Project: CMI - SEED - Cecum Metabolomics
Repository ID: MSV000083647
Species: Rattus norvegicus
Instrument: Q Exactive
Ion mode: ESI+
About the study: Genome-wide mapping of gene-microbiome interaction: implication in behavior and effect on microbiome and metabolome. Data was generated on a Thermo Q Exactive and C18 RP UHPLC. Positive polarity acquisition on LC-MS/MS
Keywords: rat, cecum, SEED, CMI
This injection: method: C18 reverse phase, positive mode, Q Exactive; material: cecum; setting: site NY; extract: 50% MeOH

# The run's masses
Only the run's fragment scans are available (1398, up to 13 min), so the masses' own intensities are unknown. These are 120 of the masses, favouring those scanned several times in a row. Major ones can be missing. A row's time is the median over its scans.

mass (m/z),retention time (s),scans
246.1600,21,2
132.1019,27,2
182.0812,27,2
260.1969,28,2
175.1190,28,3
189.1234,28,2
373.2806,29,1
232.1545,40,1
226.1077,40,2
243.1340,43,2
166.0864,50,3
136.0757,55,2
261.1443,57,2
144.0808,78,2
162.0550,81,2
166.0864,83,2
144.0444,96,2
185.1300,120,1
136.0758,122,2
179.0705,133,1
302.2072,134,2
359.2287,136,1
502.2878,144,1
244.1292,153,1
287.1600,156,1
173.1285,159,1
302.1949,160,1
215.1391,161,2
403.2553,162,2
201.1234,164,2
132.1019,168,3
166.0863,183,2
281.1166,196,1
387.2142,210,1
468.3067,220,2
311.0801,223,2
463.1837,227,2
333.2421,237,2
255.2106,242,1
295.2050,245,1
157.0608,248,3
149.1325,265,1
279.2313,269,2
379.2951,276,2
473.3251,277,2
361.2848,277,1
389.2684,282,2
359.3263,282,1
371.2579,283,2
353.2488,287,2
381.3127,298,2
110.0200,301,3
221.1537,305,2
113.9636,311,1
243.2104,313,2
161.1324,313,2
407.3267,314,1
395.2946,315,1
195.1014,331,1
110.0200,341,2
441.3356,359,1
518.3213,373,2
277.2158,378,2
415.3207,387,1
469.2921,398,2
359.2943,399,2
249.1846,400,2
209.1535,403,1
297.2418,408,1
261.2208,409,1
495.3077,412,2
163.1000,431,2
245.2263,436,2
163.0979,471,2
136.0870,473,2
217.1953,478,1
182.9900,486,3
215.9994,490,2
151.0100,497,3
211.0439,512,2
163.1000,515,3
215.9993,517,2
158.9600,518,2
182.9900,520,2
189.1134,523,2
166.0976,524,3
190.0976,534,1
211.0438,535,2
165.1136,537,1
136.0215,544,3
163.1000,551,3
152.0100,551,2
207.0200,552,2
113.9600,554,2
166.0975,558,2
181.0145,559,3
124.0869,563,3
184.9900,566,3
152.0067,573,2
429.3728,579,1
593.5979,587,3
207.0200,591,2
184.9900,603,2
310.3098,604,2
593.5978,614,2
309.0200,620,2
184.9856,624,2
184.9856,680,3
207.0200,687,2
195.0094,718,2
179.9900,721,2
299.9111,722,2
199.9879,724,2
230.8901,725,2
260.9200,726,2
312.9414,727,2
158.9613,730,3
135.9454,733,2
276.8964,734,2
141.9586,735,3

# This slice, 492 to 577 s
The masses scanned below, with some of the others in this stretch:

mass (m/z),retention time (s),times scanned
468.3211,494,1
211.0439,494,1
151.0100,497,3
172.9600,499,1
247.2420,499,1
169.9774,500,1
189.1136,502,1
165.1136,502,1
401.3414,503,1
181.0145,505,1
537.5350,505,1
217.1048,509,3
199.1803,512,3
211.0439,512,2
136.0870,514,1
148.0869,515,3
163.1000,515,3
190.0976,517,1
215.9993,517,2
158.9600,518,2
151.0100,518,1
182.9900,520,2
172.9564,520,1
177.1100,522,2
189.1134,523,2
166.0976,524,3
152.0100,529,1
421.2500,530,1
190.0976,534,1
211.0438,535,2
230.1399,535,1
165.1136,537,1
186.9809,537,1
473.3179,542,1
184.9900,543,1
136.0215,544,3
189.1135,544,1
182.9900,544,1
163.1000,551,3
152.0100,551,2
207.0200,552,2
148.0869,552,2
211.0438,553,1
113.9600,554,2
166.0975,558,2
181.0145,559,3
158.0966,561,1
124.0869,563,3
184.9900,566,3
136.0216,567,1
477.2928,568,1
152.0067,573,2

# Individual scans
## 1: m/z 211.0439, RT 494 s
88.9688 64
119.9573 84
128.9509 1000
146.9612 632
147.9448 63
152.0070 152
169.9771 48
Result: Reads as inorganic or metal-containing ion. (p = 0.80)

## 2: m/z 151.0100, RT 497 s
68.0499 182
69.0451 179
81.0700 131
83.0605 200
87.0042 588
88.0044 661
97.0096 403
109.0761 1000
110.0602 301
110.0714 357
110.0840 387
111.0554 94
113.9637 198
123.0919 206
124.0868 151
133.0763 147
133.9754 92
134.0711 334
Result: No confident formula. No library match.

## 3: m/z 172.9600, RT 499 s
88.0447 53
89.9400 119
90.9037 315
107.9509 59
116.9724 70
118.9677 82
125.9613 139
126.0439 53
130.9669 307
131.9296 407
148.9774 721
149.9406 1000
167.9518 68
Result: Reads as inorganic or metal-containing ion. (p = 0.80)

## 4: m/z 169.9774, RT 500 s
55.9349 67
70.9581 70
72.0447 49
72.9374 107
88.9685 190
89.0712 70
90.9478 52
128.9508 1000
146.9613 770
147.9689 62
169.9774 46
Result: Reads as inorganic or metal-containing ion. (p = 0.80)

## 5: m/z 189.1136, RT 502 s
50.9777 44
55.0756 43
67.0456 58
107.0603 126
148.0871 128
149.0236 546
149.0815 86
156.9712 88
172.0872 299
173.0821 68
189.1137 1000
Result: Ion C10H13N4+, likely [M+H]+ of C10H12N4; structure open. (p = 0.70).
Structure candidates for C10H12N4 [M+H]+, most likely first:
- 2,5,7-trimethylpyrido[2,3-d]pyrimidin-4-amine, Cc1cc(C)c2c(N)nc(C)nc2n1, p=0.08
- 2,3,6,7-tetramethylpyrazino[2,3-b]pyrazine, Cc1nc2nc(C)c(C)nc2nc1C, p=0.05
- not listed, p=0.87
Annotated peaks:
- 107.0603: C6H7N2+ (loss of C4H6N2)
- 148.0871: C8H10N3+ (loss of C2H3N)
- 149.0815: C7H9N4+ (loss of C3H4)
- 172.0872: C10H10N3+ (loss of NH3)
- 173.0821: C9H9N4+ (loss of CH4)
- 189.1137: C10H13N4+ precursor

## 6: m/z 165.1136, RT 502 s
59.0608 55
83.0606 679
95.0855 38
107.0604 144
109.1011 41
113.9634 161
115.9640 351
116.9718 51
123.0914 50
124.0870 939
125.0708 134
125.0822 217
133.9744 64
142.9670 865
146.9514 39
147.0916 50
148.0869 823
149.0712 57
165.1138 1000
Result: Tentative composition C8H13N4+. (p = 0.80).
Annotated peaks:
- 59.0608: C2H7N2+
- 83.0606: C4H7N2+ (loss of C4H6N2)
- 107.0604: C6H7N2+ (loss of C2H6N2)
- 123.0914: C7H11N2+ (loss of CH2N2)
- 124.0870: C6H10N3+ (loss of C2H3N)
- 125.0822: C5H9N4+ (loss of C3H4)
- 148.0869: C8H10N3+ (loss of NH3)
- 165.1138: C8H13N4+ precursor

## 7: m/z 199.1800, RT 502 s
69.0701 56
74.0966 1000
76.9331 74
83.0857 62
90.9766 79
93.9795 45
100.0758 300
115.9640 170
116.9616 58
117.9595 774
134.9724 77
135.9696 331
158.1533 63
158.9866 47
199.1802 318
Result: Ion C11H23N2O+, likely [M+H]+ of C11H22N2O; structure open. (p = 0.77). Class: Organic carbonic acids and derivatives.
Structure candidates for C11H22N2O [M+H]+, most likely first:
- 3-cyclohexyl-1,1-diethylurea, CCN(CC)C(=O)NC1CCCCC1, p=0.49
- not listed, p=0.51
Annotated peaks:
- 69.0701: C5H9+
- 74.0966: C4H12N+
- 83.0857: C6H11+
- 100.0758: C5H10NO+ (loss of C6H13N)
- 158.1533: C9H20NO+ (loss of C2H3N)
- 199.1802: C11H23N2O+ precursor

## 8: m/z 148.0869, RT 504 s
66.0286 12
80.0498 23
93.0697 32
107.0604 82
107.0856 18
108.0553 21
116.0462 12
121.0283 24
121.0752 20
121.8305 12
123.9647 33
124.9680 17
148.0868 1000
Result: Composition C8H10N3+; not identified further. (p = 0.91).
Annotated peaks:
- 80.0498: C5H6N+ (loss of C3H4N2)
- 93.0697: C7H9+ (loss of CHN3)
- 107.0604: C6H7N2+ (loss of C2H3N)
- 108.0553: C5H6N3+ (loss of C3H4)
- 121.0752: C7H9N2+ (loss of HCN)
- 148.0868: C8H10N3+ precursor

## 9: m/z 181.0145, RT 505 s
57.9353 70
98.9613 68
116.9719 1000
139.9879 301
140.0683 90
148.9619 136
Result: Reads as inorganic or metal-containing ion. (p = 0.80)

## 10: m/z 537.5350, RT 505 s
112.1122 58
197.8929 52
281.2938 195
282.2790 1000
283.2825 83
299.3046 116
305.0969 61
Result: [M+H]+ of C34H68N2O2; a weak lead is N-[2-(hexadecanoylamino)ethyl]hexadecanamide, CCCCCCCCCCCCCCCC(=O)NCCNC(=O)CCCCCCCCCCCCCCC or something close to it. (p = 0.67). Class: Fatty Acyls.
Annotated peaks:
- 112.1122: C7H14N+
- 282.2790: C18H36NO+
- 299.3046: C18H39N2O+

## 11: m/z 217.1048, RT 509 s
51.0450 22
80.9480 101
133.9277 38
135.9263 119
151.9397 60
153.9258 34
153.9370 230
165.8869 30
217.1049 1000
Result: Reads as inorganic or metal-containing ion. (p = 0.80)

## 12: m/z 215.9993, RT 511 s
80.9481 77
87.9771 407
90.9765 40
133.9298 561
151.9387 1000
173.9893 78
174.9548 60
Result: Reads as inorganic or metal-containing ion. (p = 0.80)

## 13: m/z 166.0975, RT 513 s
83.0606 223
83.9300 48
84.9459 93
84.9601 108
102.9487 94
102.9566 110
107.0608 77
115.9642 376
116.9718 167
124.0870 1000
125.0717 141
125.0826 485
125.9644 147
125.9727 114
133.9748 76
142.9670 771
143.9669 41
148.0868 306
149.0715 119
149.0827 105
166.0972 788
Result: Ion C8H12N3O+, likely [M+H]+ of C8H11N3O; structure open. (p = 0.81).
Annotated peaks:
- 83.0606: C4H7N2+ (loss of C4H5NO)
- 107.0608: C6H7N2+ (loss of C2H5NO)
- 124.0870: C6H10N3+ (loss of C2H2O)
- 125.0717: C6H9N2O+ (loss of C2H3N)
- 148.0868: C8H10N3+ (loss of H2O)
- 149.0715: C8H9N2O+ (loss of NH3)
- 166.0972: C8H12N3O+ precursor

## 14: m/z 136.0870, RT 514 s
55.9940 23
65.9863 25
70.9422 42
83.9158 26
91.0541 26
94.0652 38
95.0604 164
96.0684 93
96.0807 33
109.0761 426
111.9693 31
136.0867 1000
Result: Composition C7H10N3+; not identified further. (p = 1.00).
Annotated peaks:
- 94.0652: C6H8N+ (loss of CH2N2)
- 95.0604: C5H7N2+ (loss of C2H3N)
- 96.0807: C6H10N+ (loss of CN2)
- 109.0761: C6H9N2+ (loss of HCN)
- 136.0867: C7H10N3+ precursor

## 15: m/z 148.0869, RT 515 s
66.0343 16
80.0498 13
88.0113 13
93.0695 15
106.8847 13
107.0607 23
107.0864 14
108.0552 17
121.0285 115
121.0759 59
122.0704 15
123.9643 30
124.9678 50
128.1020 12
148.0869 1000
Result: Ion C8H10N3+, likely [M+H]+ of C8H9N3; structure open.

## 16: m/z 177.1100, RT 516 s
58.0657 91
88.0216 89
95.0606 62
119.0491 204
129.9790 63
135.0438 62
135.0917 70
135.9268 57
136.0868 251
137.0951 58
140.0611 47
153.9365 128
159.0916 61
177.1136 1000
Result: Small ions: 95.0606 C5H7N2+, 58.0657 C3H8N+. No confident formula. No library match.

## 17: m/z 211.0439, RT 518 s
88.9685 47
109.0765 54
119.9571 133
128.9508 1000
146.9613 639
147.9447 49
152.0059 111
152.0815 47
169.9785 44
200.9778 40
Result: Reads as inorganic or metal-containing ion. (p = 0.80)

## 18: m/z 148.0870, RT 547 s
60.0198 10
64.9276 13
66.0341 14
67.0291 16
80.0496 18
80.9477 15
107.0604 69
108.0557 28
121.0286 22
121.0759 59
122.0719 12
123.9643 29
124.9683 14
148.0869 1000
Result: Composition C8H10N3+; not identified further. (p = 1.00).
Annotated peaks:
- 66.0341: C4H4N+ (loss of C4H6N2)
- 67.0291: C3H3N2+ (loss of C5H7N)
- 80.0496: C5H6N+ (loss of C3H4N2)
- 107.0604: C6H7N2+ (loss of C2H3N)
- 108.0557: C5H6N3+ (loss of C3H4)
- 121.0759: C7H9N2+ (loss of HCN)
- 122.0719: C6H8N3+ (loss of C2H2)
- 148.0869: C8H10N3+ precursor

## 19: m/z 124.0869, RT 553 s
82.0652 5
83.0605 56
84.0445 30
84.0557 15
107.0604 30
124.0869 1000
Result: Composition C6H10N3+; not identified further. (p = 1.00).
Annotated peaks:
- 82.0652: C5H8N+ (loss of CH2N2)
- 83.0605: C4H7N2+ (loss of C2H3N)
- 84.0557: C3H6N3+ (loss of C3H4)
- 107.0604: C6H7N2+ (loss of NH3)
- 124.0869: C6H10N3+ precursor

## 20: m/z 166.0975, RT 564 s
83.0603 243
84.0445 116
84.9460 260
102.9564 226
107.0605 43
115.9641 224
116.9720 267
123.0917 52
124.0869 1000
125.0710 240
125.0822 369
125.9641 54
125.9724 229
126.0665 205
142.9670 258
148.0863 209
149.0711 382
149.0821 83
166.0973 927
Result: Composition C8H12N3O+; not identified further. (p = 0.96).
Annotated peaks:
- 83.0603: C4H7N2+ (loss of C4H5NO)
- 84.0445: C4H6NO+ (loss of C4H6N2)
- 107.0605: C6H7N2+ (loss of C2H5NO)
- 123.0917: C7H11N2+ (loss of HNCO)
- 124.0869: C6H10N3+ (loss of C2H2O)
- 125.0710: C6H9N2O+ (loss of C2H3N)
- 126.0665: C5H8N3O+ (loss of C3H4)
- 148.0863: C8H10N3+ (loss of H2O)
- 149.0711: C8H9N2O+ (loss of NH3)
- 166.0973: C8H12N3O+ precursor

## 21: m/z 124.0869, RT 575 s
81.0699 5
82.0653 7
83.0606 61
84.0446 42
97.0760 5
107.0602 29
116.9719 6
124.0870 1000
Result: Composition C6H10N3+; not identified further. (p = 1.00). Class: Diazines.
Annotated peaks:
- 82.0653: C5H8N+ (loss of CH2N2)
- 83.0606: C4H7N2+ (loss of C2H3N)
- 97.0760: C5H9N2+ (loss of HCN)
- 107.0602: C6H7N2+ (loss of NH3)
- 124.0870: C6H10N3+ precursor

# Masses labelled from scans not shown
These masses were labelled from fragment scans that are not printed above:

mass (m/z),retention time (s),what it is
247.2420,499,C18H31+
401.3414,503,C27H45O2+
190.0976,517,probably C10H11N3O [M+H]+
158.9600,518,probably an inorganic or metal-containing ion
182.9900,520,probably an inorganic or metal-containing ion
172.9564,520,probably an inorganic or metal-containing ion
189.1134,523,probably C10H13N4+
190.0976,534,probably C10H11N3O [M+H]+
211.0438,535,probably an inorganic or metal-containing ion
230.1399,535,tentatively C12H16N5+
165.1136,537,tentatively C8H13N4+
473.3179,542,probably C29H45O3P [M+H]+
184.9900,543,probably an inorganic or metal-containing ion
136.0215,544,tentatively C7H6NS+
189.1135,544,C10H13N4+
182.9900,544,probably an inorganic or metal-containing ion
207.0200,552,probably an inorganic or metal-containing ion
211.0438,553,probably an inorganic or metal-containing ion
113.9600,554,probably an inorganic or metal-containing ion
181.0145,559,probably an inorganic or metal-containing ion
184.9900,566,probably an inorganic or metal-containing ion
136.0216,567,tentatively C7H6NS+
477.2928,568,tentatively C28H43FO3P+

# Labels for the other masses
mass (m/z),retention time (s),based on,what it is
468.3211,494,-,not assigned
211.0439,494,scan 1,probably an inorganic or metal-containing ion
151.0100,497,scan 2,not assigned
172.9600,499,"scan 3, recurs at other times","probably an inorganic or metal-containing ion (perhaps background, or a peak's tail)"
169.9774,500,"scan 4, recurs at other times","probably an inorganic or metal-containing ion (perhaps background, or a peak's tail)"
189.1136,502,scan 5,probably C10H12N4 [M+H]+
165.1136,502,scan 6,tentatively C8H13N4+
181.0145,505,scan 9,probably an inorganic or metal-containing ion
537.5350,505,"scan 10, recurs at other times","tentatively N-[2-(hexadecanoylamino)ethyl]hexadecanamide or an isomer, C34H68N2O2 [M+H]+, usually a lab contaminant (perhaps background, or a peak's tail)"
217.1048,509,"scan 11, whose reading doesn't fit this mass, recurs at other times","not assigned (perhaps background, or a peak's tail)"
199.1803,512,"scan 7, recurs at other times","probably C11H22N2O [M+H]+ (perhaps background, or a peak's tail)"
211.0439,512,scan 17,probably an inorganic or metal-containing ion
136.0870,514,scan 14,C7H10N3+
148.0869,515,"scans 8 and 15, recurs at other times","probably C8H9N3 [M+H]+ (perhaps background, or a peak's tail)"
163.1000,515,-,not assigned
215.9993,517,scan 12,probably an inorganic or metal-containing ion
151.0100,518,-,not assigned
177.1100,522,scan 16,not assigned
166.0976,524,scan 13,probably C8H11N3O [M+H]+
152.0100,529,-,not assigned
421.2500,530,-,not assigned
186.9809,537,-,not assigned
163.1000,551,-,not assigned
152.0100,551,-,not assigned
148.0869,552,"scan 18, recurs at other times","C8H10N3+ (perhaps background, or a peak's tail)"
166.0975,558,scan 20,C8H12N3O+
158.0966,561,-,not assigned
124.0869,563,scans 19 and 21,C6H10N3+
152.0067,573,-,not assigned